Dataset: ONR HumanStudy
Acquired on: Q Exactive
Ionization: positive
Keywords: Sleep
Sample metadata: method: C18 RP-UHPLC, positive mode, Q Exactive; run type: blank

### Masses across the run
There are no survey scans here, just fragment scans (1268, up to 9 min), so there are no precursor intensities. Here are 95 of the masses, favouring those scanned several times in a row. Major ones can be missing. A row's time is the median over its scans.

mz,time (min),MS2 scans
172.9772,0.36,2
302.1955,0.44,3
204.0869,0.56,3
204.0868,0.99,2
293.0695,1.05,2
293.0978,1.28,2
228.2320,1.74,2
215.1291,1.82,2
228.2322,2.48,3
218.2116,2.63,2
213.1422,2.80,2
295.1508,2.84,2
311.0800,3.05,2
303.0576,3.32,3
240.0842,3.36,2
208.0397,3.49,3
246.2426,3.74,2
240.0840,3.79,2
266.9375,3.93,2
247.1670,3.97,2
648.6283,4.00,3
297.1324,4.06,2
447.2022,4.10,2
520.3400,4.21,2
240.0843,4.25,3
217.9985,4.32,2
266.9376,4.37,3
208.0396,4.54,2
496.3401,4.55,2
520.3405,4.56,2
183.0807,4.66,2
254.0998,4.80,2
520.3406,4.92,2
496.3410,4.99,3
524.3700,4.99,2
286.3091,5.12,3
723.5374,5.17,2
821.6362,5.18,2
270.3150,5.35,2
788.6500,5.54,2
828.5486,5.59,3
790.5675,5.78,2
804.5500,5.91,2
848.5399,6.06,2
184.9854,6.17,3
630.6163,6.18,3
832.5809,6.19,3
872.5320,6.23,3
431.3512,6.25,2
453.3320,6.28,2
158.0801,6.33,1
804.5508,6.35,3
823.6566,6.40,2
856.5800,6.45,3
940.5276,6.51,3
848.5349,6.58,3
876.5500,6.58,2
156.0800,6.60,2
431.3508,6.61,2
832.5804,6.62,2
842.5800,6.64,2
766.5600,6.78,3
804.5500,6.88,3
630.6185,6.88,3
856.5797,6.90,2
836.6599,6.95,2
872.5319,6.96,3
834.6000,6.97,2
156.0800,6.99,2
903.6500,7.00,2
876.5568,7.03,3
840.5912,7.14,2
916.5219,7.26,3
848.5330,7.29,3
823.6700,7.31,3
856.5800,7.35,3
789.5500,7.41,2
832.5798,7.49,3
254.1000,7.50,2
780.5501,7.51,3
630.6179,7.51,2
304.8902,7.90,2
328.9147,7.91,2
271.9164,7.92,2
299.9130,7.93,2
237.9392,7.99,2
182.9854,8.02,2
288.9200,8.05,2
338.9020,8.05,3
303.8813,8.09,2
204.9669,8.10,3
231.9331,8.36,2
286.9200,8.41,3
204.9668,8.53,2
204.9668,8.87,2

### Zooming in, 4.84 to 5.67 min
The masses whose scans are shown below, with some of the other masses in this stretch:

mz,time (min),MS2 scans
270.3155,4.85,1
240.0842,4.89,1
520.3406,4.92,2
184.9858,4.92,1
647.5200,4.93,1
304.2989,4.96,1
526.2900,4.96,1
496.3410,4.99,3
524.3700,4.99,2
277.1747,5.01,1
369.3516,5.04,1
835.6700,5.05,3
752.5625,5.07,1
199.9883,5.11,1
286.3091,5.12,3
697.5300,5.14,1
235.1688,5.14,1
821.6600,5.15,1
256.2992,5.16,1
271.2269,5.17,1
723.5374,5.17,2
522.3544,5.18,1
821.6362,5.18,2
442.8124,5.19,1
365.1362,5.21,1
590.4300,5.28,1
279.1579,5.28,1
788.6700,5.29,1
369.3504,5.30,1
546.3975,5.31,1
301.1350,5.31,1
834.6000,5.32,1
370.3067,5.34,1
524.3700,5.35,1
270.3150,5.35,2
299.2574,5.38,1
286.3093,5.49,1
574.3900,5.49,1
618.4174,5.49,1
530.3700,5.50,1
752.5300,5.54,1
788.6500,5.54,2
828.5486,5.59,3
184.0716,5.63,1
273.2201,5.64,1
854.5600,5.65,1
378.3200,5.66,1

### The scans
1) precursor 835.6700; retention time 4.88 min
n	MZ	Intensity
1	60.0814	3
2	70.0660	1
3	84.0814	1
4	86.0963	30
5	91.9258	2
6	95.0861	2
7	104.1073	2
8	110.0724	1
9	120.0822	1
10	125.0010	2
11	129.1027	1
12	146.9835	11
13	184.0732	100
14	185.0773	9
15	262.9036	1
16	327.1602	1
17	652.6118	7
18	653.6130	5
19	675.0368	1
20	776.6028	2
Tentative composition C47H93N2NaO6P+. Confidence 0.60.
Assigned peaks:
- m/z 86.0963 C5H12N+
- m/z 146.9835 C4H4O4P+

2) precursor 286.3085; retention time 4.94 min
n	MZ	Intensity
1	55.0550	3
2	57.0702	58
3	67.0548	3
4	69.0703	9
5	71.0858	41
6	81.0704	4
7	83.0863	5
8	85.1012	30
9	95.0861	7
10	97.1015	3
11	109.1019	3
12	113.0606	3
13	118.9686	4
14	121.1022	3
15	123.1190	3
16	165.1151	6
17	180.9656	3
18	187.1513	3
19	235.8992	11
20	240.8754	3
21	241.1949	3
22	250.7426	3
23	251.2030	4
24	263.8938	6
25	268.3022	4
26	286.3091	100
Tentative composition C18H40NO+. A better scan would help confirm this. Confidence 0.82.
Assigned peaks:
- m/z 55.0550 C4H7+
- m/z 57.0702 C4H9+
- m/z 67.0548 C5H7+
- m/z 69.0703 C5H9+
- m/z 71.0858 C5H11+
- m/z 81.0704 C6H9+
- m/z 83.0863 C6H11+
- m/z 85.1012 C6H13+
- m/z 95.0861 C7H11+
- m/z 97.1015 C7H13+
- m/z 109.1019 C8H13+
- m/z 286.3091 C18H40NO+ precursor

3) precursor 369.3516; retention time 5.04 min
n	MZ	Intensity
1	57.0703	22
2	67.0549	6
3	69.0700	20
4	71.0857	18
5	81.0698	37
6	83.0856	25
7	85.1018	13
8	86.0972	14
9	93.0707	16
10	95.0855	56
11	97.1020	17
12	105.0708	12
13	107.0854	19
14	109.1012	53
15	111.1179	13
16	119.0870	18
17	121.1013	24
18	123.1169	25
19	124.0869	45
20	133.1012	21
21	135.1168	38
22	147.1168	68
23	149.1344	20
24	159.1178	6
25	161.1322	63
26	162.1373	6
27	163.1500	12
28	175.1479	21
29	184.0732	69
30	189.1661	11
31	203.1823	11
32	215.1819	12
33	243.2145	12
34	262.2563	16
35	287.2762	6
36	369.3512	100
No annotation.

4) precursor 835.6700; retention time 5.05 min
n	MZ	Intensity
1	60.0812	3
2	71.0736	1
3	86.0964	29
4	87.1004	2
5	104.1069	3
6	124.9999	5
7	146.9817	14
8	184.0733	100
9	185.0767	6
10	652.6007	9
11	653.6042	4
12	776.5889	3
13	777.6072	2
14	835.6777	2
Tentative composition C47H93N2NaO6P+. Confidence 0.60.
Assigned peaks:
- m/z 86.0964 C5H12N+
- m/z 146.9817 C2H5NaO4P+

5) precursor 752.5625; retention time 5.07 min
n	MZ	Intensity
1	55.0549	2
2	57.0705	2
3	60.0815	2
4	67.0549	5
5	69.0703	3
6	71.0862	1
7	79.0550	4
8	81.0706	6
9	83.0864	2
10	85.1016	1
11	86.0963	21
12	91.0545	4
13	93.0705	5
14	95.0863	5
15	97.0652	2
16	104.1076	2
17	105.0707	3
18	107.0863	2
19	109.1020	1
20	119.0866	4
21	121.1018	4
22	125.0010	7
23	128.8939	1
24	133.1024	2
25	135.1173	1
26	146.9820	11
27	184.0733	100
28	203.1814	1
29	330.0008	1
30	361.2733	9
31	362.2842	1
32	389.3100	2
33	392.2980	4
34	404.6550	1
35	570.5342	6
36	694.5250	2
Tentative composition C43H79NO7P+. A better scan would help confirm this. Confidence 0.56.
Assigned peaks:
- m/z 67.0549 C5H7+
- m/z 79.0550 C6H7+
- m/z 81.0706 C6H9+
- m/z 86.0963 C5H12N+
- m/z 93.0705 C7H9+
- m/z 95.0863 C7H11+
- m/z 184.0733 C5H15NO4P+
- m/z 361.2733 C23H37O3+

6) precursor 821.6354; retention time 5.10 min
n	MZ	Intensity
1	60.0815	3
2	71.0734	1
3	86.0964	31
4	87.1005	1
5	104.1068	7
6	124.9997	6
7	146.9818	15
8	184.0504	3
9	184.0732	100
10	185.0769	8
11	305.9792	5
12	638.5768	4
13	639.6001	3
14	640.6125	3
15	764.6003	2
Not annotated.

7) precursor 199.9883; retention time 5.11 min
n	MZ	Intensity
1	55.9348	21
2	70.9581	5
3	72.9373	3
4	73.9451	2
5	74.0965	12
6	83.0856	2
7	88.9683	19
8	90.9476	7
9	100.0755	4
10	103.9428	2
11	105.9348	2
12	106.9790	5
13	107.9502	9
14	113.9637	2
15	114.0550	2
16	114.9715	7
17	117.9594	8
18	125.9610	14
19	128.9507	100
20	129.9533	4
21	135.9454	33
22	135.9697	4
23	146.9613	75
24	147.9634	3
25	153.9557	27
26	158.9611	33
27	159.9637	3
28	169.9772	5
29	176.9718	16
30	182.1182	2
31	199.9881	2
Likely inorganic or metal-containing ion. Confidence 0.80.

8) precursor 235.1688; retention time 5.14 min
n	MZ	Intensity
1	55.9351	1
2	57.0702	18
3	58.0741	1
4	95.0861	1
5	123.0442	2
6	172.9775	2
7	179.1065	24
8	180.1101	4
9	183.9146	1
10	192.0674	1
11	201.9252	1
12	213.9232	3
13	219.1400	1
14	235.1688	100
Likely 3,5-Ditert-butyl-4-hydroxybenzaldehyde, CC(C)(C)c1cc(C=O)cc(C(C)(C)C)c1O (C15H22O2, [M+H]+). Confidence 0.86.
Possible structures for C15H22O2 [M+H]+ (probability):
- 0.86 3,5-Ditert-butyl-4-hydroxybenzaldehyde, CC(C)(C)c1cc(C=O)cc(C(C)(C)C)c1O
- 0.06 3,5-Di-tert-butylsalicylaldehyde, CC(C)(C)c1cc(C=O)c(O)c(C(C)(C)C)c1
- 0.08 other
Assigned peaks:
- m/z 57.0702 C4H9+ (*C(C)(C)C)
- m/z 123.0442 C7H7O2+ loss of C8H16
- m/z 179.1065 C11H15O2+ (*c1cc(C=O)cc(C(C)(C)C)c1O)
- m/z 235.1688 C15H23O2+ precursor

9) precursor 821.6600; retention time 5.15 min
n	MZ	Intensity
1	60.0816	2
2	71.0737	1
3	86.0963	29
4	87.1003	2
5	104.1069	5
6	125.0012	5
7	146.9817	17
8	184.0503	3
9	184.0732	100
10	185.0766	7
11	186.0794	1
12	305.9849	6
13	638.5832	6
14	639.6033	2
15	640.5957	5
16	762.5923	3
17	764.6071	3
No annotation.

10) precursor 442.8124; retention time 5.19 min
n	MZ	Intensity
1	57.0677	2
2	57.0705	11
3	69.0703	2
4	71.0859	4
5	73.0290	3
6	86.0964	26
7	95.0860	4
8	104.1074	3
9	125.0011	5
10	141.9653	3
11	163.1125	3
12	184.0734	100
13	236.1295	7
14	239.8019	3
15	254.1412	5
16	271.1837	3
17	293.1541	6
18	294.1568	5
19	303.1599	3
Unknown.

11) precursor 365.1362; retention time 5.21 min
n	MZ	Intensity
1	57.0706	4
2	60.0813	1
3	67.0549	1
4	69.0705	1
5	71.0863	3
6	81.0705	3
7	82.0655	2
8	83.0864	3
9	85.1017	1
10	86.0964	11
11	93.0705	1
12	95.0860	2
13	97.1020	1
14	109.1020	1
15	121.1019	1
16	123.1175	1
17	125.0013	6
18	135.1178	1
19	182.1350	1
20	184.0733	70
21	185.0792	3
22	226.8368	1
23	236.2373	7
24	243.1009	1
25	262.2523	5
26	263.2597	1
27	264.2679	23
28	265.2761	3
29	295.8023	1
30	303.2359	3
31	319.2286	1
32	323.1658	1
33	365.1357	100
No confident match or formula.

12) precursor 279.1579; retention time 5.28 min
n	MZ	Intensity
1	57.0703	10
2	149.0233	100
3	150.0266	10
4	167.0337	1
[M+H]+ of C16H22O4; a weak lead is Dibutyl phthalate, CCCCOC(=O)c1ccccc1C(=O)OCCCC or something close to it. Confidence 0.55. Likely class: Benzene and substituted derivatives.
Assigned peaks:
- m/z 57.0703 C4H9+
- m/z 149.0233 C8H5O3+ loss of C8H18O

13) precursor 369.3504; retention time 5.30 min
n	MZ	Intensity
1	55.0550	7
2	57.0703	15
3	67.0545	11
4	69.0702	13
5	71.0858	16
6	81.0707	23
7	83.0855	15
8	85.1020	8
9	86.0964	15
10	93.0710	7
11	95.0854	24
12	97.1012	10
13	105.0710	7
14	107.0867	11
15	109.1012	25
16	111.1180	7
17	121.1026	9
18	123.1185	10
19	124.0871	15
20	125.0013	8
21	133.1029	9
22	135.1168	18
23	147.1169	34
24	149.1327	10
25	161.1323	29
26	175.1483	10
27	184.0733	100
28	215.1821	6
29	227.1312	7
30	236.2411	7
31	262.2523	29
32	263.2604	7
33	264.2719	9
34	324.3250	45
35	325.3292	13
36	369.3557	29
No confident match or formula.

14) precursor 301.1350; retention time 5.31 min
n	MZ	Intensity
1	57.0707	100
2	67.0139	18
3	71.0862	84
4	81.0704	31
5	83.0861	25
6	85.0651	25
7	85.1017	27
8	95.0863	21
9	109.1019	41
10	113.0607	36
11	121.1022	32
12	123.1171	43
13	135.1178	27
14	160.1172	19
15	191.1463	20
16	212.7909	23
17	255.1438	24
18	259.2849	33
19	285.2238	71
No annotation.

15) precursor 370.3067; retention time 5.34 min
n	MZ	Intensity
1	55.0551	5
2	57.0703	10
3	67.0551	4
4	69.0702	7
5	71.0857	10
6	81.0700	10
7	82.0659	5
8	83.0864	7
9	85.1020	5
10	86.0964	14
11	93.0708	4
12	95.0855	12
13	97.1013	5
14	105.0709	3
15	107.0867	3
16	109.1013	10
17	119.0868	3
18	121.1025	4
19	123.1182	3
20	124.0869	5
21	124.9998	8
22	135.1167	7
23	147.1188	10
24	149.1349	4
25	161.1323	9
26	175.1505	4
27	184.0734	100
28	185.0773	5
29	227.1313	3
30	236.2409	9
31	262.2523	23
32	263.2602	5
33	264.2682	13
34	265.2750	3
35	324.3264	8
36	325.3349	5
Not annotated.

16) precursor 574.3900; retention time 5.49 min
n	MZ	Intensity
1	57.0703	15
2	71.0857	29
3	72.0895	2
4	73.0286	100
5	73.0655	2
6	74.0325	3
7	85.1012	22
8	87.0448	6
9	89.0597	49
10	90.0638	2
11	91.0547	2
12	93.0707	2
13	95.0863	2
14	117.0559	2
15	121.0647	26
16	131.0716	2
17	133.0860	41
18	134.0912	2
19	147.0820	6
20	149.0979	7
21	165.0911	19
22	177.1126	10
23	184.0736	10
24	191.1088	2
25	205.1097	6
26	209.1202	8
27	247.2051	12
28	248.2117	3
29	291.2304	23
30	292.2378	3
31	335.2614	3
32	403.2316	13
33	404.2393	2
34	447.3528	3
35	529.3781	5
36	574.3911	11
No confident match or formula.

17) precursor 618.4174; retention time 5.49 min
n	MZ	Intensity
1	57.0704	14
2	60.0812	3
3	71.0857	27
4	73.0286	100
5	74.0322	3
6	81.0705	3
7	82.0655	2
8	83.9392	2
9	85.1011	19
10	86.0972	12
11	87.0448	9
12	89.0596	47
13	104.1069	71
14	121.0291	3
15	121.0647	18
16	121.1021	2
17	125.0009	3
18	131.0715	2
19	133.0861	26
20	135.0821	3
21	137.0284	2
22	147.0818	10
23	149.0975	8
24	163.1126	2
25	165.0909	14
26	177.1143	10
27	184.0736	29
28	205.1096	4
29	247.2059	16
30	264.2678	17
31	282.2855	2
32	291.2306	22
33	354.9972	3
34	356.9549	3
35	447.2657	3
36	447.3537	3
Tentative composition C32H60NO10+. Confidence 0.63.
Assigned peaks:
- m/z 57.0704 C4H9+
- m/z 71.0857 C5H11+
- m/z 73.0286 C3H5O2+
- m/z 85.1011 C6H13+
- m/z 87.0448 C4H7O2+
- m/z 89.0596 C4H9O2+
- m/z 121.0647 C8H9O+
- m/z 133.0861 C6H13O3+
- m/z 165.0909 C10H13O2+
- m/z 247.2059 C17H27O+
- m/z 264.2678 C18H34N+
- m/z 291.2306 C19H31O2+

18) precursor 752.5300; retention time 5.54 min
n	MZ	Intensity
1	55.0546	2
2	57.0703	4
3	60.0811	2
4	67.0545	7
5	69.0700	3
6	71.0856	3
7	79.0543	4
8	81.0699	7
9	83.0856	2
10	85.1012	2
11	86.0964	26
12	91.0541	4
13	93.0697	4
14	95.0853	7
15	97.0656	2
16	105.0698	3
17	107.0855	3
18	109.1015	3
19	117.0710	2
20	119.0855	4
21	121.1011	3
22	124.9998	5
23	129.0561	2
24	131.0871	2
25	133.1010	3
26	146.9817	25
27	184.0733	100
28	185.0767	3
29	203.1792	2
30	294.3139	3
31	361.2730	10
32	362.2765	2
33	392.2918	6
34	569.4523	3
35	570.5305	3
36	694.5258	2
No annotation.

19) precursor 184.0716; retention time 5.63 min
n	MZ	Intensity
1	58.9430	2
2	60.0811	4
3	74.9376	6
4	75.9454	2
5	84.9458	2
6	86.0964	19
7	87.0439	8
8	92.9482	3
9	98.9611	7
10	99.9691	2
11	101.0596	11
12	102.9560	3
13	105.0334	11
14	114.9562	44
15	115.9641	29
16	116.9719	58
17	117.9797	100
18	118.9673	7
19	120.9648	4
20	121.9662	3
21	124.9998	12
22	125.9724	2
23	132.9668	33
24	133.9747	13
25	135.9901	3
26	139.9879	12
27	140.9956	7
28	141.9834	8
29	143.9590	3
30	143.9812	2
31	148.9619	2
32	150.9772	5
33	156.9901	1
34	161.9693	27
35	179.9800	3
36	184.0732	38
Unassigned.

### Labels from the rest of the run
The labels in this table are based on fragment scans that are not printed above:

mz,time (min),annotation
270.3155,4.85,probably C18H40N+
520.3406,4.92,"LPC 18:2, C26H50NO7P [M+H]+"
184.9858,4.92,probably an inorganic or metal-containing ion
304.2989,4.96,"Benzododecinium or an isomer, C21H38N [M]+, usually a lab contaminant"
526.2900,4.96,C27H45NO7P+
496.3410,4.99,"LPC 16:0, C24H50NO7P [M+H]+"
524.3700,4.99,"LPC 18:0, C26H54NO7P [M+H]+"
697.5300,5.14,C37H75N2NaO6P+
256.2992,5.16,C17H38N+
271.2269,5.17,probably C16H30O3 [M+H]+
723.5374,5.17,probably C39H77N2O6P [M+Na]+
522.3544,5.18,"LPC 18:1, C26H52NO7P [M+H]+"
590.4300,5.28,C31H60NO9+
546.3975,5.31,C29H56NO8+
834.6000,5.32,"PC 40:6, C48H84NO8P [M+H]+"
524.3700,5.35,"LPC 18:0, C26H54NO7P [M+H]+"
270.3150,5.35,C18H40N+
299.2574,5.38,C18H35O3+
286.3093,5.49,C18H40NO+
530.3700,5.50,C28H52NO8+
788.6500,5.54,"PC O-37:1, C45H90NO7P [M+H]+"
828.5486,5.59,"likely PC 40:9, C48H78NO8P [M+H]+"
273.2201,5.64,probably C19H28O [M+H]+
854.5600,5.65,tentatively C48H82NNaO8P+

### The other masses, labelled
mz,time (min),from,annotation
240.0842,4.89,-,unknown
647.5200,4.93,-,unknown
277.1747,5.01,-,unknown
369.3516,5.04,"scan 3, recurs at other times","unknown (perhaps background, or a peak's tail)"
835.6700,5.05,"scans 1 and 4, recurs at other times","tentatively C47H93N2NaO6P+ (perhaps background, or a peak's tail)"
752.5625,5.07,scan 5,tentatively C43H79NO7P+
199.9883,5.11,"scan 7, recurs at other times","probably an inorganic or metal-containing ion (perhaps background, or a peak's tail)"
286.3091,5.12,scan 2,tentatively C18H40NO+
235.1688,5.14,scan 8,"likely 3,5-Ditert-butyl-4-hydroxybenzaldehyde, C15H22O2 [M+H]+, usually a lab contaminant"
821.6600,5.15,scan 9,unknown
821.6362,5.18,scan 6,unknown
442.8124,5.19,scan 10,unknown
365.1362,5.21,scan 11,unknown
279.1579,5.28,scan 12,"tentatively Dibutyl phthalate or an isomer, C16H22O4 [M+H]+, usually a lab contaminant"
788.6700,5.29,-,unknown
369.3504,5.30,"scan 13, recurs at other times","unknown (perhaps background, or a peak's tail)"
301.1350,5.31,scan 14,unknown
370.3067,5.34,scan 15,unknown
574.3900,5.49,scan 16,unknown
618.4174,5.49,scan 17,tentatively C32H60NO10+
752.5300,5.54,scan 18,unknown
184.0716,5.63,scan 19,unknown
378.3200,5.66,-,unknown